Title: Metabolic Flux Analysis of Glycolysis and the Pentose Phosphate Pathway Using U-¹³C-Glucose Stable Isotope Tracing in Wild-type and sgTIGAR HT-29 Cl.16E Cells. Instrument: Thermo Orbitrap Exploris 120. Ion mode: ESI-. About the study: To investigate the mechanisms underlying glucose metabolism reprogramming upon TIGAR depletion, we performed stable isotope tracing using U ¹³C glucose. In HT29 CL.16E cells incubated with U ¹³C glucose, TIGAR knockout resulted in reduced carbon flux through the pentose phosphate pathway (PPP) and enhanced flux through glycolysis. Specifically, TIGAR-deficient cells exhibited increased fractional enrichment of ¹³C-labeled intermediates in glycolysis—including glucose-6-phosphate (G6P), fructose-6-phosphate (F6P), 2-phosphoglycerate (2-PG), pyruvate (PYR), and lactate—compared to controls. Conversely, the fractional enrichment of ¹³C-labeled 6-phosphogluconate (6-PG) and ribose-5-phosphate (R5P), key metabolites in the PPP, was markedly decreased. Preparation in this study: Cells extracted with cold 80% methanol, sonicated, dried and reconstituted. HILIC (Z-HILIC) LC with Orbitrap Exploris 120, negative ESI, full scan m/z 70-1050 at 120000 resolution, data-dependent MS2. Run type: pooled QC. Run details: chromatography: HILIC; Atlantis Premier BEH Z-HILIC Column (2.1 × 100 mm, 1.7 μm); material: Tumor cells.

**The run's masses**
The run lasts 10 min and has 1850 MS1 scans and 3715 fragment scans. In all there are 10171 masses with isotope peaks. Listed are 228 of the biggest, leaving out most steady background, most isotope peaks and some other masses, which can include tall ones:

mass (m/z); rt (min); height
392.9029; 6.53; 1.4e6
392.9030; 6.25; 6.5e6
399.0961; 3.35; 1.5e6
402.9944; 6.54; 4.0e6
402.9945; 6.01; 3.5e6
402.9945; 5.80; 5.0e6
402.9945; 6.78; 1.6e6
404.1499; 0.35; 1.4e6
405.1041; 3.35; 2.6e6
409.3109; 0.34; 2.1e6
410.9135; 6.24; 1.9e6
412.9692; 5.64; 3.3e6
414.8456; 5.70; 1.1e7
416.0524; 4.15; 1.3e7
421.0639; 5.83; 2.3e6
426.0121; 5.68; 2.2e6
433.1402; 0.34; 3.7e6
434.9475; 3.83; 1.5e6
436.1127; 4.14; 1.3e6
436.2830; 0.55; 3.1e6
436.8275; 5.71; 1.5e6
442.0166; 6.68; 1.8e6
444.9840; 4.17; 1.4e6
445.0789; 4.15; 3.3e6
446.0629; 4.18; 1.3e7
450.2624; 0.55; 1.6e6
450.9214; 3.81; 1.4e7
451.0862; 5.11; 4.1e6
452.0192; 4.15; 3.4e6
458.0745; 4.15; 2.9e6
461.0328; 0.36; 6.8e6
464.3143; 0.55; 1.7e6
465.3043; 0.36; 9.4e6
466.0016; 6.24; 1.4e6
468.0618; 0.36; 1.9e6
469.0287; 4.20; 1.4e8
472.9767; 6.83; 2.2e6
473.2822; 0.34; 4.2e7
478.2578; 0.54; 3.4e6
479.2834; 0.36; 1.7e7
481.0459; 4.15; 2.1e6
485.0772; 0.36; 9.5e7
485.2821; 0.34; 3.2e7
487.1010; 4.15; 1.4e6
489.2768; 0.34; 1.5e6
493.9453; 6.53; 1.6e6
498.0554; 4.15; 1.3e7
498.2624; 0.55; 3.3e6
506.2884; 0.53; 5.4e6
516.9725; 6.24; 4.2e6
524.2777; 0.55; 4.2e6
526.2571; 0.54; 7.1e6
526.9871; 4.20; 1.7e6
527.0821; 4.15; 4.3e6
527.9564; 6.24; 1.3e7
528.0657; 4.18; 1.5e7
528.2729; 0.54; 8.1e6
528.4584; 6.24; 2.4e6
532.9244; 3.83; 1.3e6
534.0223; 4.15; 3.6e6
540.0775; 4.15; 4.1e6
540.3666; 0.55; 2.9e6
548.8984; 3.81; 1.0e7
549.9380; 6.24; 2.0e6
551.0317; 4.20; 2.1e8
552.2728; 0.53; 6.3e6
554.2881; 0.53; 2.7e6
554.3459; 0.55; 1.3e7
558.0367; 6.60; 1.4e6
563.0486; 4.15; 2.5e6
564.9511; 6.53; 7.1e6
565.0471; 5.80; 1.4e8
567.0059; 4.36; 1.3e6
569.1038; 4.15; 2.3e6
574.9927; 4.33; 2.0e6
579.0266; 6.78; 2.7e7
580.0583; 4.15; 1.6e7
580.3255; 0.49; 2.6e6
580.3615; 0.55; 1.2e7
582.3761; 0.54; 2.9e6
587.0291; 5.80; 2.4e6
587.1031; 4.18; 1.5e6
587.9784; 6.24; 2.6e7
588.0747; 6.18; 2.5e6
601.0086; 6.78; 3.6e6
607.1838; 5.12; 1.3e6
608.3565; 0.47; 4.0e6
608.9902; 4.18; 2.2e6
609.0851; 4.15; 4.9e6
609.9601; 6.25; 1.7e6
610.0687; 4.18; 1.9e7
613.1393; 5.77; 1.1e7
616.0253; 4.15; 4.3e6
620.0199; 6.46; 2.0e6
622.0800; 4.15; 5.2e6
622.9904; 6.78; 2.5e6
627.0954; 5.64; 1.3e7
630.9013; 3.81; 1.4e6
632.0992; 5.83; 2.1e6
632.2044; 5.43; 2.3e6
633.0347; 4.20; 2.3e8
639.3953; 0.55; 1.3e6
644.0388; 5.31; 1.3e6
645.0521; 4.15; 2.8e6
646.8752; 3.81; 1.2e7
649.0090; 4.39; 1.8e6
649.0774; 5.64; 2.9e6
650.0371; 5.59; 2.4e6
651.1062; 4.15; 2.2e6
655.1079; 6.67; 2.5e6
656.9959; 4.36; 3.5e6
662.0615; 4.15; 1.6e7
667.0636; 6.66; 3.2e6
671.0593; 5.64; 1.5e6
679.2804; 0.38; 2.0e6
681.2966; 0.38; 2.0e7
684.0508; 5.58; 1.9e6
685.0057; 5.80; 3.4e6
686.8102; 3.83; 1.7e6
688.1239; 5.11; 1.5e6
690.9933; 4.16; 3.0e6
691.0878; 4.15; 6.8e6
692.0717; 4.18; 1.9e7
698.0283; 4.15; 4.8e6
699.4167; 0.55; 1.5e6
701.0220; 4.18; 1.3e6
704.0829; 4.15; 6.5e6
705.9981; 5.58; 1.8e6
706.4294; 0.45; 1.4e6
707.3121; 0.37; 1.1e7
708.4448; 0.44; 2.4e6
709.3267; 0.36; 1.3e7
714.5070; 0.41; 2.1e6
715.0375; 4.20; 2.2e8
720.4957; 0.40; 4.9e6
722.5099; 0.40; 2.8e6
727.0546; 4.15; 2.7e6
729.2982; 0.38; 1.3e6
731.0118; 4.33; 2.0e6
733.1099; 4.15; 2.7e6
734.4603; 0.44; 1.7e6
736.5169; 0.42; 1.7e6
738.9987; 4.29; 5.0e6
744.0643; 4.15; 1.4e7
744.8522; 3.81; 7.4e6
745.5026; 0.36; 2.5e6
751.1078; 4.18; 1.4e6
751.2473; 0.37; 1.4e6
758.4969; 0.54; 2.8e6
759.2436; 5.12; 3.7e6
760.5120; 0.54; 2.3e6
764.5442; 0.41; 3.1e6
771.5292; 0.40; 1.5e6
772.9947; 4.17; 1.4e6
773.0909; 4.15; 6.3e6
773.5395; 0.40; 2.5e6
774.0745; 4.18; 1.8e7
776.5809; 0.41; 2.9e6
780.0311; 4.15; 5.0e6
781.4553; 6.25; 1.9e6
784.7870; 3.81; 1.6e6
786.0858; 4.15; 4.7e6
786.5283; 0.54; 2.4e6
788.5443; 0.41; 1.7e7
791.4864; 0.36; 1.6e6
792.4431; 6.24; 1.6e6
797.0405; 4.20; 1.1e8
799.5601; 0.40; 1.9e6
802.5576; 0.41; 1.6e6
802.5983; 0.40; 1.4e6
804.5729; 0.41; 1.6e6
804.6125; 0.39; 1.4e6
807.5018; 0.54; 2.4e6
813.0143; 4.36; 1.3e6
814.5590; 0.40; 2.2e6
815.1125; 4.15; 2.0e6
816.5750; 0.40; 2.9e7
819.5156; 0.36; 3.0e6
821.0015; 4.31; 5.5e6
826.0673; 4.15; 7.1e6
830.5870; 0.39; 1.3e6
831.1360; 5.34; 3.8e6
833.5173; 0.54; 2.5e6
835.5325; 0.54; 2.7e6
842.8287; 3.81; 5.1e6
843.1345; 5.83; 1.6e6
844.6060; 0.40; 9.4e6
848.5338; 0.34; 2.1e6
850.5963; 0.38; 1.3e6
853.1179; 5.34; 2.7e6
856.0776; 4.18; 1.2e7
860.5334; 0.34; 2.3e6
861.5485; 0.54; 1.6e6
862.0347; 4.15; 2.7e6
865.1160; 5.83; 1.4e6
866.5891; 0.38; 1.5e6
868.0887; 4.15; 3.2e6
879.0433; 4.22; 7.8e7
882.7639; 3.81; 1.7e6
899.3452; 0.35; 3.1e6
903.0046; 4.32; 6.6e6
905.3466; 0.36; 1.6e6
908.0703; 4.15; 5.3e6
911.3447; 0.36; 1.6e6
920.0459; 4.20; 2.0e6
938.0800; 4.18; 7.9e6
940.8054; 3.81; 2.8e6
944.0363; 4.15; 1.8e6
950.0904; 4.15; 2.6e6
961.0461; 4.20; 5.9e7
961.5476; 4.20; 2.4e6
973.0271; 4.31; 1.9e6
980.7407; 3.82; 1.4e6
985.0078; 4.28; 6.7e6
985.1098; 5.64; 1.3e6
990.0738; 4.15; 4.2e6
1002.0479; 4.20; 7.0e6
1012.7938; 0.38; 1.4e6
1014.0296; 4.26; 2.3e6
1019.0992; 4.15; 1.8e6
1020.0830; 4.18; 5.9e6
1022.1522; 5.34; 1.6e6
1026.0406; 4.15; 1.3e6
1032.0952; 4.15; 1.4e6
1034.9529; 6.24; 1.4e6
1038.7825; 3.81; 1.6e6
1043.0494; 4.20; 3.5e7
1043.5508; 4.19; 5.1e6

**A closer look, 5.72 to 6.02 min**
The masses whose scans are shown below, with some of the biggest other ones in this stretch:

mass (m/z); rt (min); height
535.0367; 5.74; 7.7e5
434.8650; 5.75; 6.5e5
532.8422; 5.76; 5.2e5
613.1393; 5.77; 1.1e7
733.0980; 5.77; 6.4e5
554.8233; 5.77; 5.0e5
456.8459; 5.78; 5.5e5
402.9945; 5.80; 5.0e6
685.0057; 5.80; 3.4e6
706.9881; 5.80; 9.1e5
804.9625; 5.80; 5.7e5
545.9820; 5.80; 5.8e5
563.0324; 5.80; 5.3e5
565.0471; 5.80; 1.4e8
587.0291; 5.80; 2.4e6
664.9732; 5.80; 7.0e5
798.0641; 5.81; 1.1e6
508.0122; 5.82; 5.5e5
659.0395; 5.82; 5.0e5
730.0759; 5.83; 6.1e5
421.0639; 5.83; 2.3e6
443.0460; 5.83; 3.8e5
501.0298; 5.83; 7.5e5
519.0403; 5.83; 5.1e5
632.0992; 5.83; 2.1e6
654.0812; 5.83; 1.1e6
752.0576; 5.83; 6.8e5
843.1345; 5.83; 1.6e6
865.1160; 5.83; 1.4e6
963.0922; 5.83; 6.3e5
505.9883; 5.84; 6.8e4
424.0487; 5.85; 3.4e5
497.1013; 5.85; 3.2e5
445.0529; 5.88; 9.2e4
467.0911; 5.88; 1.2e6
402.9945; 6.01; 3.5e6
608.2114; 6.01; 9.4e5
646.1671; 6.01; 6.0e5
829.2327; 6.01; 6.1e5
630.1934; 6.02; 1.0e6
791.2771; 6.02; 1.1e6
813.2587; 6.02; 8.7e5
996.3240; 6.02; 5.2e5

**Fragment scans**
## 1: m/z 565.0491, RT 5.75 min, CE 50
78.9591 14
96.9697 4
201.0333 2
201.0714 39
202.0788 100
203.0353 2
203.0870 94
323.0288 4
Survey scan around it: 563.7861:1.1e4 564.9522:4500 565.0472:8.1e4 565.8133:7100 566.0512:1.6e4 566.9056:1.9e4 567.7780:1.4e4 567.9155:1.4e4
C15H23N2O17P2-; most likely C15H24N2O17P2 as [M-H]-. No structure assigned. Confidence 0.76.
Peak assignments:
- m/z 78.9591 O3P-

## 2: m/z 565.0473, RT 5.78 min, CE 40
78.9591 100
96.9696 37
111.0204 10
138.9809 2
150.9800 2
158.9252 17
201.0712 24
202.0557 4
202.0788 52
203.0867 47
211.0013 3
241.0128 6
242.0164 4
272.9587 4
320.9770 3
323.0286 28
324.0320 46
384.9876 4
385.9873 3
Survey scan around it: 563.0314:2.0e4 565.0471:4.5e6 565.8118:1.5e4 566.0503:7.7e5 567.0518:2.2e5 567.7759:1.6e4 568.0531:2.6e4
C15H24N2O17P2, [M-H]-: Uridine diphosphate glucose or an isomer (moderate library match). O=c1ccn(C2OC(COP(=O)(O)OP(=O)(O)OC3OC(CO)C(O)C(O)C3O)C(O)C2O)c(=O)[nH]1.
Peak assignments:
- m/z 78.9591 O3P-
- m/z 96.9696 H2O4P-
- m/z 111.0204 C4H3N2O2-
- m/z 138.9809 C2H4O5P-
- m/z 150.9800 C3H4O5P-
- m/z 211.0013 C5H8O7P-
- m/z 241.0128 C6H10O8P-
- m/z 242.0164 C5H8NO10-
- m/z 320.9770 C8H6N2O10P-
- m/z 323.0286 C9H12N2O9P-
- m/z 324.0320 C14H14O5P2-•
- m/z 384.9876 C14H11O9P2-

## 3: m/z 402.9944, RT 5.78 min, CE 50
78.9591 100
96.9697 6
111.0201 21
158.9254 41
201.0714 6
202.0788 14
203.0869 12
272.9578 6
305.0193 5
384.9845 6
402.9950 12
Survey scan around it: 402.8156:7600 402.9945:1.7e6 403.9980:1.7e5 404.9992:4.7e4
Putatively Uridine 5'-diphosphate (C9H14N2O12P2, [M-H]-): O=c1ccn(C2OC(COP(=O)(O)OP(=O)(O)O)C(O)C2O)c(=O)[nH]1.
Peak assignments:
- m/z 78.9591 O3P- metaphosphate
- m/z 96.9697 H2O4P- dihydrogen phosphate
- m/z 111.0201 C4H3N2O2- (*n1ccc(=O)[nH]c1=O)
- m/z 272.9578 C5H7O9P2- loss of C4H6N2O3
- m/z 384.9845 C9H11N2O11P2- loss of H2O
- m/z 402.9950 C9H13N2O12P2- precursor

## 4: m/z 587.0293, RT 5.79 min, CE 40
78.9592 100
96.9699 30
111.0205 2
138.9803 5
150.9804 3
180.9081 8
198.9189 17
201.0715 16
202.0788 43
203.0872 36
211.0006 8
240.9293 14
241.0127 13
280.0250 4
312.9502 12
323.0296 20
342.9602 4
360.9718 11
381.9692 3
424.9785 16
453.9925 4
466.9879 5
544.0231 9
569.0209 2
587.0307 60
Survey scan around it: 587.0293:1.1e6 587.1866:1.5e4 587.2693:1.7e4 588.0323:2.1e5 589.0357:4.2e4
Comes out with scan 2, and the two masses fit one molecule, C15H24N2O17P2, as [M-H]- there and [M+Na-2H]- here. [M+Na-2H]- of C15H24N2O17P2; a weak lead is Uridine diphosphate glucose, O=c1nc(O)ccn1C1OC(COP(=O)(O)OP(=O)(O)OC2OC(CO)C(O)C(O)C2O)C(O)C1O or something close to it. Confidence 0.67. Likely class: Pyrimidine nucleotides. Another ion of the same compound would help confirm this.
Peak assignments:
- m/z 78.9592 O3P-
- m/z 96.9699 H2O4P-
- m/z 138.9803 C2H4O5P-
- m/z 240.9293 C2H4NaO8P2-
- m/z 342.9602 C6H10NaO11P2-
- m/z 424.9785 C11H11N2O12P2-
- m/z 453.9925 C11H15NNaO13P2- loss of C4H7NO4
- m/z 544.0231 C14H21NNaO16P2- loss of HNCO
- m/z 587.0307 C15H22N2NaO17P2- precursor

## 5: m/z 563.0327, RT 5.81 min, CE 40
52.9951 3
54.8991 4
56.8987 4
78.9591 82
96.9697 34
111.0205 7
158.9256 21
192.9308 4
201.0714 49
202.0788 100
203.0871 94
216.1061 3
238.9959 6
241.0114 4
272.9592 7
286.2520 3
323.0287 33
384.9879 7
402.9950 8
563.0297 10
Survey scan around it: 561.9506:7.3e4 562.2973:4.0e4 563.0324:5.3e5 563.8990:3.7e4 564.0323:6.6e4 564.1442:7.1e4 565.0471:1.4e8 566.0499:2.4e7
[M-H]- of C15H22N2O17P2; best candidate, uncertain: O=C1C(O)C(CO)OC(OP(=O)(O)OP(=O)(O)OCC2OC(n3ccc(=O)[nH]c3=O)C(O)C2O)C1O. Confidence 0.64.
Peak assignments:
- m/z 78.9591 O3P-
- m/z 96.9697 H2O4P-
- m/z 111.0205 C4H3N2O2-
- m/z 238.9959 C6H8O8P-
- m/z 241.0114 C6H10O8P-
- m/z 323.0287 C9H12N2O9P-
- m/z 384.9879 C14H11O9P2-
- m/z 402.9950 C9H13N2O12P2- loss of C6H8O5
- m/z 563.0297 C15H21N2O17P2- precursor
Candidates for C15H22N2O17P2 [M-H]-, with the chance of each:
- O=C1C(O)C(CO)OC(OP(=O)(O)OP(=O)(O)OCC2OC(n3ccc(=O)[nH]c3=O)C(O)C2O)C1O 64%
- none of these 36%

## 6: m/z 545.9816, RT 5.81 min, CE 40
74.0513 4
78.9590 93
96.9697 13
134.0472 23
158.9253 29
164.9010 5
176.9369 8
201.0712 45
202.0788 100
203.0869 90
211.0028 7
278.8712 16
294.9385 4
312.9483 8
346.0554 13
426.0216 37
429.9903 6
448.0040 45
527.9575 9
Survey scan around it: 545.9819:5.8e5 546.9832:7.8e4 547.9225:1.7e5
Neutral losses: H3PO4 to 448.0040. Small ions: 134.0472 C5H4N5-. Commonly read as 134.0472 (deprotonated adenine), though other structures fit. No formula scored well. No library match.

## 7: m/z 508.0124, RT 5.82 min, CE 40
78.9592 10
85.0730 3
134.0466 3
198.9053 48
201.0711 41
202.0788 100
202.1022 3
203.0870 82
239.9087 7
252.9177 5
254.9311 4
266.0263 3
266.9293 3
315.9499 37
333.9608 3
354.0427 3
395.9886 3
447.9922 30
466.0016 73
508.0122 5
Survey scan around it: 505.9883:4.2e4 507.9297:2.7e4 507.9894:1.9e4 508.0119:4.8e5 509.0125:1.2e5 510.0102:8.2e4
Neutral losses: C2H2O to 466.0016, C2H4O2 to 447.9922. No formula scored well. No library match.

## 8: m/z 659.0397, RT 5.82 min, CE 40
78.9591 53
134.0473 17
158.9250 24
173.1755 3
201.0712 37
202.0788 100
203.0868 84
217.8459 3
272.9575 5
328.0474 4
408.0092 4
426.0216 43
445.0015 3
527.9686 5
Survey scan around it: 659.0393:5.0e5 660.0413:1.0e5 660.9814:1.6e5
Small ions: 134.0473 C5H4N5-. Commonly read as 134.0473 (deprotonated adenine), though other structures fit. Candidate ion formulas, none certain: C17H21N6O18P2- 0.47. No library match.

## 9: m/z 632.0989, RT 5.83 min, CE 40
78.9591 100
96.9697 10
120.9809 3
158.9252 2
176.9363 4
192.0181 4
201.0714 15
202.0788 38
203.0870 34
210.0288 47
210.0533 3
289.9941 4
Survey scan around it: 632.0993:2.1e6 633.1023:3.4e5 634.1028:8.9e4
Likely inorganic or metal-containing ion. Confidence 0.80.

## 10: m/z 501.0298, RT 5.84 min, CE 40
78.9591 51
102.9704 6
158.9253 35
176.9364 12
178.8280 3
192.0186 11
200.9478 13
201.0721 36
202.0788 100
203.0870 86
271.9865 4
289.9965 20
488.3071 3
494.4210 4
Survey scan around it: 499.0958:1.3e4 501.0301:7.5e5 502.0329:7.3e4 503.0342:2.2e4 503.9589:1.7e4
Reads as copper adduct ion (CuC11H23N4O12Cl-). Confidence 0.56.

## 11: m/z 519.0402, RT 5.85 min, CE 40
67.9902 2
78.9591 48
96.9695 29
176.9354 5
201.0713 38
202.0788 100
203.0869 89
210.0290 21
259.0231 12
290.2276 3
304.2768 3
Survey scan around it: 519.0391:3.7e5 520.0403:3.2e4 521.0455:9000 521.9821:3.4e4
Reads as copper adduct ion (CuC17H23NO12Na-). Confidence 0.60.

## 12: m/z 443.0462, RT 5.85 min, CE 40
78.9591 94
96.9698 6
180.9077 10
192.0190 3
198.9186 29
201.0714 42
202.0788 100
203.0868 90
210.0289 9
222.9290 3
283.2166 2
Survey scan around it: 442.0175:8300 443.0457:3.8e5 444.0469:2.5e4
Reads as copper adduct ion (CuC12H23NO11Na-). Confidence 0.53.

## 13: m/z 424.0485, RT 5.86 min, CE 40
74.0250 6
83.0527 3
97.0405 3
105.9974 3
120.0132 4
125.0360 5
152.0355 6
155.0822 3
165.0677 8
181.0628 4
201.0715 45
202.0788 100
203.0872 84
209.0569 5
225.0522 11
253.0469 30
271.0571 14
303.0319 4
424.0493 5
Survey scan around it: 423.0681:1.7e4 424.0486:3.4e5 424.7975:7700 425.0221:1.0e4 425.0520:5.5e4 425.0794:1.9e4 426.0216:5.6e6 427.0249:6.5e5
Small ions: 125.0360 C5H5N2O2-, 74.0250 C2H4NO2-. No formula scored well. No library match.

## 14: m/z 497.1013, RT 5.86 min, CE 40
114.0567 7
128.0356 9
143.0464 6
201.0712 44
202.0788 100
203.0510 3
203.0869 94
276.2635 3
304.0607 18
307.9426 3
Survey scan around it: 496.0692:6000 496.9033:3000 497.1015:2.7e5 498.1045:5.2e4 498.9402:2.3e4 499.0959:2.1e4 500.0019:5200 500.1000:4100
Small ions: 143.0464 C5H7N2O3-, 128.0356 C5H6NO3-. No formula scored well. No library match.

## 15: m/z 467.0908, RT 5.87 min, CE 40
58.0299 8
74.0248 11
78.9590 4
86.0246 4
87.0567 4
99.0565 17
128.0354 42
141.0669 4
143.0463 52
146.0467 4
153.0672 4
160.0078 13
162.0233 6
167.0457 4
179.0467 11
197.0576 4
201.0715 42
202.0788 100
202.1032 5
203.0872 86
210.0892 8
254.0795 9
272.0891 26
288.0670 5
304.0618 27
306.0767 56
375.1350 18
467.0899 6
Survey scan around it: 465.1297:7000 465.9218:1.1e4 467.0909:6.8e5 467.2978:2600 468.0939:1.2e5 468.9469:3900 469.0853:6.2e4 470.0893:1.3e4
Small ions: 143.0463 C5H7N2O3-, 128.0354 C5H6NO3-, 99.0565 C4H7N2O-, 74.0248 C2H4NO2-, 58.0299 C2H4NO-. No formula scored well. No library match.

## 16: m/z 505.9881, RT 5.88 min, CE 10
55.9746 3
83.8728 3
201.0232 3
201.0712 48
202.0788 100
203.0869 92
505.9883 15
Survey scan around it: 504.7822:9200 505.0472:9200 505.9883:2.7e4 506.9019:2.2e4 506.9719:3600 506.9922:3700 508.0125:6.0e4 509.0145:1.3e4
Reads as copper adduct ion (CuC13H18N3O12Cl-). Confidence 0.57.

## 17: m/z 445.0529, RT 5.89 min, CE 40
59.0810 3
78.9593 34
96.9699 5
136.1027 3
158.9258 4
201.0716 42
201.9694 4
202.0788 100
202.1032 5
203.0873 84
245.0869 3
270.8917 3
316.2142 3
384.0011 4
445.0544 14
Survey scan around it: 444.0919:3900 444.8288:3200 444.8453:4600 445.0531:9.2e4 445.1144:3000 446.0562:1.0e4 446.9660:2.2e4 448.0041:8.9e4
[M-H]- of C11H20N4O11P2; a weak lead is Cdp-ethanolamine, NCCOP(=O)(O)OP(=O)(O)OCC1OC(n2ccc(N)nc2=O)C(O)C1O or something close to it. Confidence 0.65.
Peak assignments:
- m/z 78.9593 O3P-
- m/z 96.9699 H2O4P-
- m/z 445.0544 C11H19N4O11P2- precursor
Candidates for C11H20N4O11P2 [M-H]-, with the chance of each:
- Cdp-ethanolamine, NCCOP(=O)(O)OP(=O)(O)OCC1OC(n2ccc(N)nc2=O)C(O)C1O 33%
- none of these 67%

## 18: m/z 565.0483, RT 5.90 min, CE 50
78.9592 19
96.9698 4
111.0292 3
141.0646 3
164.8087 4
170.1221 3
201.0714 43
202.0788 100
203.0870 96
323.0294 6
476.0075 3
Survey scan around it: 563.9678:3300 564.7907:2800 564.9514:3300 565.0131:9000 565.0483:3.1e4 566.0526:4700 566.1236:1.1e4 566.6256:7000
C15H23N2O17P2-; most likely C15H24N2O17P2 as [M-H]-. No structure assigned. Confidence 0.76. Likely class: Pyrimidine nucleotides.
Peak assignments:
- m/z 78.9592 O3P-

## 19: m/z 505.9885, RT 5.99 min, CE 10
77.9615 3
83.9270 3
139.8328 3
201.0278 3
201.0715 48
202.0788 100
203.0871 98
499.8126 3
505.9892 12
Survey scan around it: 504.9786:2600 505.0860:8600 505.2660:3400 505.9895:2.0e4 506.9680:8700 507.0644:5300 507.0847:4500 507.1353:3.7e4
Reads as copper adduct ion (CuC13H18N3O12Cl-). Confidence 0.57.

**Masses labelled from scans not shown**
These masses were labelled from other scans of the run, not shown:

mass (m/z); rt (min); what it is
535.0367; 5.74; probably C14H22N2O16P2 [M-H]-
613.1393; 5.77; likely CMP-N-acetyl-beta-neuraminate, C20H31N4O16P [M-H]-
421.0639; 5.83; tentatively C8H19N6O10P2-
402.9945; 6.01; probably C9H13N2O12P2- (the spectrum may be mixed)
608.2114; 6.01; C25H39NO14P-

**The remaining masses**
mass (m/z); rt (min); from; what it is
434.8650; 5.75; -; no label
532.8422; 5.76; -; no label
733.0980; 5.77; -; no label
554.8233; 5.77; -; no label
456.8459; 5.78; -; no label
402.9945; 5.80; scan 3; putatively Uridine 5'-diphosphate, C9H14N2O12P2 [M-H]-
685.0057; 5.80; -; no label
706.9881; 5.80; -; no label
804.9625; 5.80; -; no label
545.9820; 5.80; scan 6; no label
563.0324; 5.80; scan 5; tentatively O=C1C(O)C(CO)OC(OP(=O)(O)OP(=O)(O)OCC2OC(n3ccc(=O)[nH]c3=O)C(O)C2O)C1O, C15H22N2O17P2 [M-H]-
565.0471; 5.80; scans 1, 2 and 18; tentatively Uridine diphosphate glucose or an isomer, C15H24N2O17P2 [M-H]-
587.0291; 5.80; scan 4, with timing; probably [M+Na-2H]- of the molecule that gives 565.0471 (tentatively Uridine diphosphate glucose or an isomer)
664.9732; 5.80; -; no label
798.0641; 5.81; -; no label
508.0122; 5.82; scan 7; no label
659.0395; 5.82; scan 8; no label
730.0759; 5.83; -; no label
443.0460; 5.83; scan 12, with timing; probably [M+Na-2H]- of the molecule that gives 421.0639 (tentatively C8H20N6O10P2)
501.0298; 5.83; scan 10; probably a copper adduct ion
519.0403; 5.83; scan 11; probably a copper adduct ion
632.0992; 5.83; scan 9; probably an inorganic or metal-containing ion
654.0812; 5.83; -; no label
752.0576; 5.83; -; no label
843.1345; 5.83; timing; probably [2M-H]- of the molecule that gives 421.0639 (tentatively C8H20N6O10P2)
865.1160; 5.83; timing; probably [2M+Na-2H]- of the molecule that gives 421.0639 (tentatively C8H20N6O10P2)
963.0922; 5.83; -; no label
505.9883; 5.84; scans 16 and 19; probably a copper adduct ion
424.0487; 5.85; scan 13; no label
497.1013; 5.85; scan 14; no label
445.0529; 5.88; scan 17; tentatively Cdp-ethanolamine or an isomer, C11H20N4O11P2 [M-H]-
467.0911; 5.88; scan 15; no label
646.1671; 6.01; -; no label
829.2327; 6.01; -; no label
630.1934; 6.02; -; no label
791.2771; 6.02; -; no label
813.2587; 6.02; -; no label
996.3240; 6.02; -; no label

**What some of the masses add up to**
- At 5.80 min, 2 masses probably come from one molecule, tentatively Uridine diphosphate glucose or an isomer (C15H24N2O17P2): 565.0471 [M-H]- and 587.0291 [M+Na-2H]-.
- At 5.83 min, 4 masses probably come from one molecule, C8H20N6O10P2: 421.0639 [M-H]-, 443.0460 [M+Na-2H]-, 843.1345 [2M-H]- and 865.1160 [2M+Na-2H]-.